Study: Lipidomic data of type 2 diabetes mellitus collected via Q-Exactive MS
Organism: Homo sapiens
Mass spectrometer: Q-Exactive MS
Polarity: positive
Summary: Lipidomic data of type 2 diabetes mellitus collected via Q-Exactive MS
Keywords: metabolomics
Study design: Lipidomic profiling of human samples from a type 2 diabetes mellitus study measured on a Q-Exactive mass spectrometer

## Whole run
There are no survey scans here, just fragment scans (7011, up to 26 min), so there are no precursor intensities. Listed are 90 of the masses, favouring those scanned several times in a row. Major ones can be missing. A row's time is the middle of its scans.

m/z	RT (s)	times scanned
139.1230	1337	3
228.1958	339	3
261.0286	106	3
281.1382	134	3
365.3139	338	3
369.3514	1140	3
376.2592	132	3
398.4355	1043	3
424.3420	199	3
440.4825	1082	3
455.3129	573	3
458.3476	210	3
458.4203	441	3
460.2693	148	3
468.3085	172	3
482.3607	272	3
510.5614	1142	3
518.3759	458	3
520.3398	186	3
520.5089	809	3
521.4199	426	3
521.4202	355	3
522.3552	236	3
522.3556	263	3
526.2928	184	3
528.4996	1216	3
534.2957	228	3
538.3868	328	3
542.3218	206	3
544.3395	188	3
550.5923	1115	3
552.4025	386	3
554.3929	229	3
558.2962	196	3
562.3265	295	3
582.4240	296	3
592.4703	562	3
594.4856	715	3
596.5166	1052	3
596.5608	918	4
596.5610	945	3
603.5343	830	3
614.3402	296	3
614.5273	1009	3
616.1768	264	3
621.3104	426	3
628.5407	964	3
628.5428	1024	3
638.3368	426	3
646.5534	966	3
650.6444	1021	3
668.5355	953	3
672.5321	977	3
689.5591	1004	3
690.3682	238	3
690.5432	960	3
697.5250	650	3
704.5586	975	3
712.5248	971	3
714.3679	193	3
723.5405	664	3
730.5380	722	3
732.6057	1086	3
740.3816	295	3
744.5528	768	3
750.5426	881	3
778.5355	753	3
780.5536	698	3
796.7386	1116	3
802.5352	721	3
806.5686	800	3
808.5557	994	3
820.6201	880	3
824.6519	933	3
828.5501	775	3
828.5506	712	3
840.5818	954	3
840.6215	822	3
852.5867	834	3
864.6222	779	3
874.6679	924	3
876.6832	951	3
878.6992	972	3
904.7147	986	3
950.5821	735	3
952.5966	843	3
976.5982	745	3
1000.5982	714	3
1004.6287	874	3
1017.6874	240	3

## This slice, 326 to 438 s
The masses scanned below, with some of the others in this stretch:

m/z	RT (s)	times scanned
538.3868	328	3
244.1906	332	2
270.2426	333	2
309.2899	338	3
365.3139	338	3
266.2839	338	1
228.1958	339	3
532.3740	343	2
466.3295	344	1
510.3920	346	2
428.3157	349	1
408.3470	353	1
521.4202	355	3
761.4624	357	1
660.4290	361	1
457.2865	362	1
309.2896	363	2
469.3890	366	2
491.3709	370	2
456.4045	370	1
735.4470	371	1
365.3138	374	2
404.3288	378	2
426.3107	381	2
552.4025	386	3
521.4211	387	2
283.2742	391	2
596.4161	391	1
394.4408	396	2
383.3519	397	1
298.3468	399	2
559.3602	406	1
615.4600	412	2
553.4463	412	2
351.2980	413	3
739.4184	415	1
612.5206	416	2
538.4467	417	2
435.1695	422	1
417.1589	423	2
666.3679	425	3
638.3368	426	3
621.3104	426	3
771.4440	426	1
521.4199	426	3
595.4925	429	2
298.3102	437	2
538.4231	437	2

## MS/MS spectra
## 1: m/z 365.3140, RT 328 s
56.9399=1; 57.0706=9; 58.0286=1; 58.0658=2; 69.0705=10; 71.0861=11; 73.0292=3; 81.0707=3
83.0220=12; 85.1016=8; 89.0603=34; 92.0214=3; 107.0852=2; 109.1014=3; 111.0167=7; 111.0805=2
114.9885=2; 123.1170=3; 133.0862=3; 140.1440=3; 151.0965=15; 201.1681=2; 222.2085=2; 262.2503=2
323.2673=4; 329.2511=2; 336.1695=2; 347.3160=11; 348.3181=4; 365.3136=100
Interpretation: Losses from the precursor: C3H6 to 323.2673. By mass alone: 140.1440 C9H18N+, 133.0862 C6H13O3+, 123.1170 C9H15+, 109.1014 C8H13+, 89.0603 C4H9O2+, 85.1016 C6H13+, 71.0861 C5H11+, 69.0705 C5H9+, 58.0658 C3H8N+.

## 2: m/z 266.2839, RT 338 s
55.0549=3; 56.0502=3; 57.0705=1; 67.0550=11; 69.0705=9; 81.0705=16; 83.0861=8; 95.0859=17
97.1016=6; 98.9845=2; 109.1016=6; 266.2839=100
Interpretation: Composition C18H36N+; not identified further.
Annotated peaks:
m/z 55.0549 C4H7+
m/z 56.0502 C3H6N+
m/z 57.0705 C4H9+
m/z 67.0550 C5H7+
m/z 69.0705 C5H9+
m/z 81.0705 C6H9+
m/z 83.0861 C6H11+
m/z 95.0859 C7H11+
m/z 97.1016 C7H13+
m/z 109.1016 C8H13+
m/z 266.2839 C18H36N+ precursor

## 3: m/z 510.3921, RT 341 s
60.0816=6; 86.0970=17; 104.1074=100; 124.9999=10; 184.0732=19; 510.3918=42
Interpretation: C26H56NO6P, seen as [M+H]+: LPC O-18:0.
Annotated peaks:
m/z 60.0816 C3H10N+
m/z 86.0970 C5H12N+
m/z 104.1074 C5H14NO+
m/z 124.9999 C2H6O4P+
m/z 184.0732 C5H15NO4P+
m/z 510.3918 C26H57NO6P+ precursor

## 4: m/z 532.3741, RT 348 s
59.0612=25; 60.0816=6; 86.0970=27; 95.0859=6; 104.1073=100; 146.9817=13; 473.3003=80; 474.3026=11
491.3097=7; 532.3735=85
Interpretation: Comes out with scan 3, and together they fit one molecule, C26H56NO6P, as [M+H]+ there and [M+Na]+ here. So this ion is probably C26H56NNaO6P+.
Annotated peaks:
m/z 60.0816 C3H10N+
m/z 86.0970 C5H12N+
m/z 95.0859 C7H11+
m/z 104.1073 C5H14NO+
m/z 146.9817 C2H5NaO4P+
m/z 473.3003 C23H47NaO6P+ (C3H9N lost)
m/z 532.3735 C26H56NNaO6P+ precursor

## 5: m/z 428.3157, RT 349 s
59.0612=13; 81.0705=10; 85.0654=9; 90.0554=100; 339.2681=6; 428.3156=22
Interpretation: Composition C27H42NO3+; not identified further. Likely class: Steroids and steroid derivatives.
Candidates for C27H45NO5 [M+H-2H2O]+, with the chance of each:
0.12 Ala-HDCA, CC(NC(=O)CCC(C)C1CCC2C3CC(O)C4CC(O)CCC4(C)C3CCC12C)C(=O)O (in silico)
0.10 COC1CCC2(C)C(C1)CC(O)C1C2CCC2(C)C(C(C)CCC(=O)NCC(=O)O)CCC12
0.04 COC1CC2CC(O)CCC2(C)C2CCC3(C)C(C(C)CCC(=O)NCC(=O)O)CCC3C12
0.74 other
Annotated peaks:
m/z 81.0705 C6H9+
m/z 85.0654 C5H9O+
m/z 90.0554 C3H8NO2+
m/z 428.3156 C27H42NO3+ precursor

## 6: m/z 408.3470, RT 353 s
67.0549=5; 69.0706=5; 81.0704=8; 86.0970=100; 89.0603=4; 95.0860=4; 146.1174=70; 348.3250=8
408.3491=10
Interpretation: Ion C25H46NO3+, likely [M+H]+ of C25H45NO3; structure open.
Annotated peaks:
m/z 67.0549 C5H7+
m/z 69.0706 C5H9+
m/z 81.0704 C6H9+
m/z 86.0970 C5H12N+
m/z 95.0860 C7H11+
m/z 146.1174 C7H16NO2+
m/z 408.3491 C25H46NO3+ precursor

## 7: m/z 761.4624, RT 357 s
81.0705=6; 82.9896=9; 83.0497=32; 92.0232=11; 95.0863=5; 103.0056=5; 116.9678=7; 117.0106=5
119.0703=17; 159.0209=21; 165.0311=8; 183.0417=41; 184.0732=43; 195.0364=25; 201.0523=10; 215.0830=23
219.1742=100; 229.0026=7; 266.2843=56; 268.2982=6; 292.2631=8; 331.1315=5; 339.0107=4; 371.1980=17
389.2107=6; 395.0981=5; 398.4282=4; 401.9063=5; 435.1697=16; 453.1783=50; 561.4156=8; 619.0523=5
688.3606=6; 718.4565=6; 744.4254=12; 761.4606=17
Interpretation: By mass alone: 119.0703 C5H11O3+, 95.0863 C7H11+, 83.0497 C5H7O+, 81.0705 C6H9+.

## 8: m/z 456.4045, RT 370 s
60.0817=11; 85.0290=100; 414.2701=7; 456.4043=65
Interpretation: Composition C27H54NO4+; not identified further.
Annotated peaks:
m/z 60.0817 C3H10N+
m/z 85.0290 C4H5O2+
m/z 456.4043 C27H54NO4+ precursor

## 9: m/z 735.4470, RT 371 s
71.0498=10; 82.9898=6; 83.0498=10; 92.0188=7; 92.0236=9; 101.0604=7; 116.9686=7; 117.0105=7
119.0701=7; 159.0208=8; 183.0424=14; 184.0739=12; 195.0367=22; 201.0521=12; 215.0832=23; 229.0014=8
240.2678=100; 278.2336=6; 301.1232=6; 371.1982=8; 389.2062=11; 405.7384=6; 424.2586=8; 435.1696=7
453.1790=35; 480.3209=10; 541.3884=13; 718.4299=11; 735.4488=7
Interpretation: By mass alone: 101.0604 C5H9O2+, 83.0498 C5H7O+, 71.0498 C4H7O+.

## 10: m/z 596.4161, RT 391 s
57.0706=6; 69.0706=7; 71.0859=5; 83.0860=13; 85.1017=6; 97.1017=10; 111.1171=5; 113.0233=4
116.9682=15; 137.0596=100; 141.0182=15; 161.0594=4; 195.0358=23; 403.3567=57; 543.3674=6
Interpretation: Ion C33H58NO8+, likely [M+NH4]+ of C33H54O8; structure open.
Annotated peaks:
m/z 57.0706 C4H9+
m/z 69.0706 C5H9+
m/z 71.0859 C5H11+
m/z 83.0860 C6H11+
m/z 85.1017 C6H13+
m/z 97.1017 C7H13+
m/z 111.1171 C8H15+
m/z 113.0233 C5H5O3+
m/z 137.0596 C8H9O2+
m/z 141.0182 C6H5O4+
m/z 161.0594 C10H9O2+

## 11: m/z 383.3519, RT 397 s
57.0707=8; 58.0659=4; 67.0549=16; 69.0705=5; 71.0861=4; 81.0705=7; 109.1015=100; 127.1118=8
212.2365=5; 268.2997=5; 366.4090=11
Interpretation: Ion C24H47O3+, likely [M+H]+ of C24H46O3; structure open. Likely class: Fatty Acyls.
Annotated peaks:
m/z 57.0707 C4H9+
m/z 67.0549 C5H7+
m/z 69.0705 C5H9+
m/z 71.0861 C5H11+
m/z 81.0705 C6H9+
m/z 109.1015 C8H13+
m/z 127.1118 C8H15O+

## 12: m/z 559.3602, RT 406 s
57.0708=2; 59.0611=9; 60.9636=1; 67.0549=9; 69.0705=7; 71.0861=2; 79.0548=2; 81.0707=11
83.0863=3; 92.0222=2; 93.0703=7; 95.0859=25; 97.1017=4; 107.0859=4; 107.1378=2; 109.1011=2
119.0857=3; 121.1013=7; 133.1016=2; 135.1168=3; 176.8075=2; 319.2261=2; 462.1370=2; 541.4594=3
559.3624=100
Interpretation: By mass alone: 135.1168 C10H15+, 133.1016 C10H13+, 121.1013 C9H13+, 119.0857 C9H11+, 109.1011 C8H13+, 107.0859 C8H11+, 97.1017 C7H13+, 95.0859 C7H11+, 93.0703 C7H9+, 83.0863 C6H11+, 79.0548 C6H7+, 71.0861 C5H11+, 69.0705 C5H9+, 67.0549 C5H7+.

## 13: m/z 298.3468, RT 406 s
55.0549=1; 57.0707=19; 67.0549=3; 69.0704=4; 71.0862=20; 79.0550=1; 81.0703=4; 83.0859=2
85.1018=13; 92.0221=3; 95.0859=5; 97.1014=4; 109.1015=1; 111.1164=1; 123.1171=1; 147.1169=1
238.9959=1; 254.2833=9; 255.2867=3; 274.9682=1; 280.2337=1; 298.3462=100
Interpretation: Composition C20H44N+; not identified further.
Annotated peaks:
m/z 55.0549 C4H7+
m/z 57.0707 C4H9+
m/z 69.0704 C5H9+
m/z 71.0862 C5H11+
m/z 83.0859 C6H11+
m/z 85.1018 C6H13+
m/z 97.1014 C7H13+
m/z 111.1164 C8H15+
m/z 298.3462 C20H44N+ precursor

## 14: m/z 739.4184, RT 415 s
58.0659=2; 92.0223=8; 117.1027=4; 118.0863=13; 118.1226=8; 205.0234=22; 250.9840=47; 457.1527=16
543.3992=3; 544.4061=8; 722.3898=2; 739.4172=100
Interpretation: By mass alone: 118.1226 C6H16NO+, 118.0863 C5H12NO2+, 117.1027 C5H13N2O+.

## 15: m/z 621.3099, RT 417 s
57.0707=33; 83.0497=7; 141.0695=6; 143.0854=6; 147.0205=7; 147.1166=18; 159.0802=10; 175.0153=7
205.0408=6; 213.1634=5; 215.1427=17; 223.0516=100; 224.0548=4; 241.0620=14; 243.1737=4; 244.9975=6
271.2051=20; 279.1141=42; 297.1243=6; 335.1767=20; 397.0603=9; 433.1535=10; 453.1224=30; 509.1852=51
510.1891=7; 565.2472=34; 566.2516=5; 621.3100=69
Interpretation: Ion C33H51O7P2+, likely [M+H]+ of C33H50O7P2; structure open.
Annotated peaks:
m/z 57.0707 C4H9+
m/z 83.0497 C5H7O+
m/z 141.0695 C11H9+
m/z 143.0854 C11H11+
m/z 147.0205 C5H8O3P+
m/z 147.1166 C11H15+
m/z 159.0802 C11H11O+
m/z 175.0153 C6H8O4P+
m/z 213.1634 C16H21+
m/z 215.1427 C15H19O+
m/z 223.0516 C11H12O3P+
m/z 244.9975 C5H11O7P2+
m/z 335.1767 C12H33O6P2+
m/z 397.0603 C17H19O7P2+
m/z 509.1852 C25H35O7P2+
m/z 621.3100 C33H51O7P2+ precursor

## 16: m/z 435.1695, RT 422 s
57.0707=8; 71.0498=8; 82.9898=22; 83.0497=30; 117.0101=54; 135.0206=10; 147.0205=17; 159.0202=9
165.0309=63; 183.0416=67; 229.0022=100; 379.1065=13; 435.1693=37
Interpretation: Ion C19H33O7P2+, likely [M+H]+ of C19H32O7P2; structure open.
Candidates for C19H32O7P2 [M+H]+, with the chance of each:
0.20 CC(C)(C)c1ccc(OP2OCC(CO)(COP(O)O)CO2)c(C(C)(C)C)c1 (in silico)
0.80 other
Annotated peaks:
m/z 57.0707 C4H9+
m/z 71.0498 C4H7O+
m/z 82.9898 H4O3P+
m/z 83.0497 C5H7O+
m/z 135.0206 C4H8O3P+
m/z 147.0205 C5H8O3P+
m/z 159.0202 C6H8O3P+
m/z 165.0309 C5H10O4P+
m/z 229.0022 C5H11O6P2+
m/z 435.1693 C19H33O7P2+ precursor

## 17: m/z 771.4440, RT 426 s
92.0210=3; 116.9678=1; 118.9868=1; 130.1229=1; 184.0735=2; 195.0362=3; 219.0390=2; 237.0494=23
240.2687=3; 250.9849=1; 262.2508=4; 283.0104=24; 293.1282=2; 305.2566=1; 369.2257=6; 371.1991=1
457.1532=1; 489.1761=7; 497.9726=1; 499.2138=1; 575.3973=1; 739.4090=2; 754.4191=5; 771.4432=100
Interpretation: Losses from the precursor: NH3 to 754.4191. By mass alone: 130.1229 C7H16NO+.

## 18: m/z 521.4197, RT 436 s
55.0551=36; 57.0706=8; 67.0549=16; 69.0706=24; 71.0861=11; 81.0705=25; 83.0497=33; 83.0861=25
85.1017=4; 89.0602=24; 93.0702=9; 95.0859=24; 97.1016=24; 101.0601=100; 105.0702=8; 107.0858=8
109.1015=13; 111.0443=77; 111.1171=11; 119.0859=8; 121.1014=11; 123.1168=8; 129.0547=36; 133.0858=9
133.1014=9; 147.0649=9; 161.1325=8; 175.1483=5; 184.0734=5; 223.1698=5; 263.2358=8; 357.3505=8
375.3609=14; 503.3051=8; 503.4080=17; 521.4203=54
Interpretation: The ion is best explained as C32H57O5+.
Annotated peaks:
m/z 55.0551 C4H7+
m/z 57.0706 C4H9+
m/z 67.0549 C5H7+
m/z 69.0706 C5H9+
m/z 71.0861 C5H11+
m/z 81.0705 C6H9+
m/z 83.0497 C5H7O+
m/z 83.0861 C6H11+
m/z 85.1017 C6H13+
m/z 93.0702 C7H9+
m/z 95.0859 C7H11+
m/z 97.1016 C7H13+
m/z 101.0601 C5H9O2+
m/z 105.0702 C8H9+
m/z 107.0858 C8H11+
m/z 109.1015 C8H13+
m/z 111.0443 C6H7O2+
m/z 111.1171 C8H15+
m/z 119.0859 C9H11+
m/z 121.1014 C9H13+
m/z 123.1168 C9H15+
m/z 129.0547 C6H9O3+
m/z 133.1014 C10H13+
m/z 147.0649 C6H11O4+
m/z 161.1325 C12H17+
m/z 175.1483 C13H19+
m/z 223.1698 C14H23O2+
m/z 521.4203 C32H57O5+ precursor

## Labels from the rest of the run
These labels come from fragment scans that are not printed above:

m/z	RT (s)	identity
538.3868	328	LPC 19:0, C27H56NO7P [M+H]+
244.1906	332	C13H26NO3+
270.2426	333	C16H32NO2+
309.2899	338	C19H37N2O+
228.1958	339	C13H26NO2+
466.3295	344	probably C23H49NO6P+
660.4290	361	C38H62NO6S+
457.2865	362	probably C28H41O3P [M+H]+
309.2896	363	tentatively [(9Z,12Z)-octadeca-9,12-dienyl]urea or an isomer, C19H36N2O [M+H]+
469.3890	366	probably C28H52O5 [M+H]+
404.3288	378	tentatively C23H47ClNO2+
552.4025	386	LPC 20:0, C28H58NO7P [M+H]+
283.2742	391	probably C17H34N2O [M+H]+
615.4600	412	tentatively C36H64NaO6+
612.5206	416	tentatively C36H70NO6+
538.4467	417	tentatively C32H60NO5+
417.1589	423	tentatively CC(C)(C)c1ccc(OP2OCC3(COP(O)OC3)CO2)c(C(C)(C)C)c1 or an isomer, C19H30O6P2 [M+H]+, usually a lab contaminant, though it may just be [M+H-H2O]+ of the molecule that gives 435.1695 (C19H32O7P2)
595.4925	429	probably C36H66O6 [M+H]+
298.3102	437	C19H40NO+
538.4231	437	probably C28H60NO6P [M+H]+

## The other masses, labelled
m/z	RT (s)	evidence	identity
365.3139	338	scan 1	no label
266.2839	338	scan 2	C18H36N+
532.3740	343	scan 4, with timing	probably [M+Na]+ of the molecule that gives 510.3920 (putatively LPC O-18:0)
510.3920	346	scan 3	putatively LPC O-18:0, C26H56NO6P [M+H]+
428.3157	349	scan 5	C27H42NO3+
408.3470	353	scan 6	probably C25H45NO3 [M+H]+
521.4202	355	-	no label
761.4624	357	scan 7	no label
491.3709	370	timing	probably [M+Na]+ of the molecule that gives 469.3890 (C28H52O5)
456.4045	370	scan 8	C27H54NO4+
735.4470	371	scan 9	no label
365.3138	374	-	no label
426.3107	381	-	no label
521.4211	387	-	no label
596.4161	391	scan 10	probably C33H54O8 [M+NH4]+
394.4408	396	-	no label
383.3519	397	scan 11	probably C24H46O3 [M+H]+
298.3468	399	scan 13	C20H44N+
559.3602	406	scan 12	no label
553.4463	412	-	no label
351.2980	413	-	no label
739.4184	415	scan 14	no label
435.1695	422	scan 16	probably C19H32O7P2 [M+H]+
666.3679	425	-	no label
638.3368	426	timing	probably [M+NH4]+ of the molecule that gives 621.3104 (C33H50O7P2)
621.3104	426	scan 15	probably C33H50O7P2 [M+H]+
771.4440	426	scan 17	no label
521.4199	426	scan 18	C32H57O5+

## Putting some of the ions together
- At 346 s, 2 masses probably come from one molecule, putatively LPC O-18:0 (C26H56NO6P): 510.3920 [M+H]+ and 532.3740 [M+Na]+.
- At 366 s, 2 masses probably come from one molecule, C28H52O5: 469.3890 [M+H]+ and 491.3709 [M+Na]+.
- At 426 s, 2 masses probably come from one molecule, C33H50O7P2: 621.3104 [M+H]+ and 638.3368 [M+NH4]+.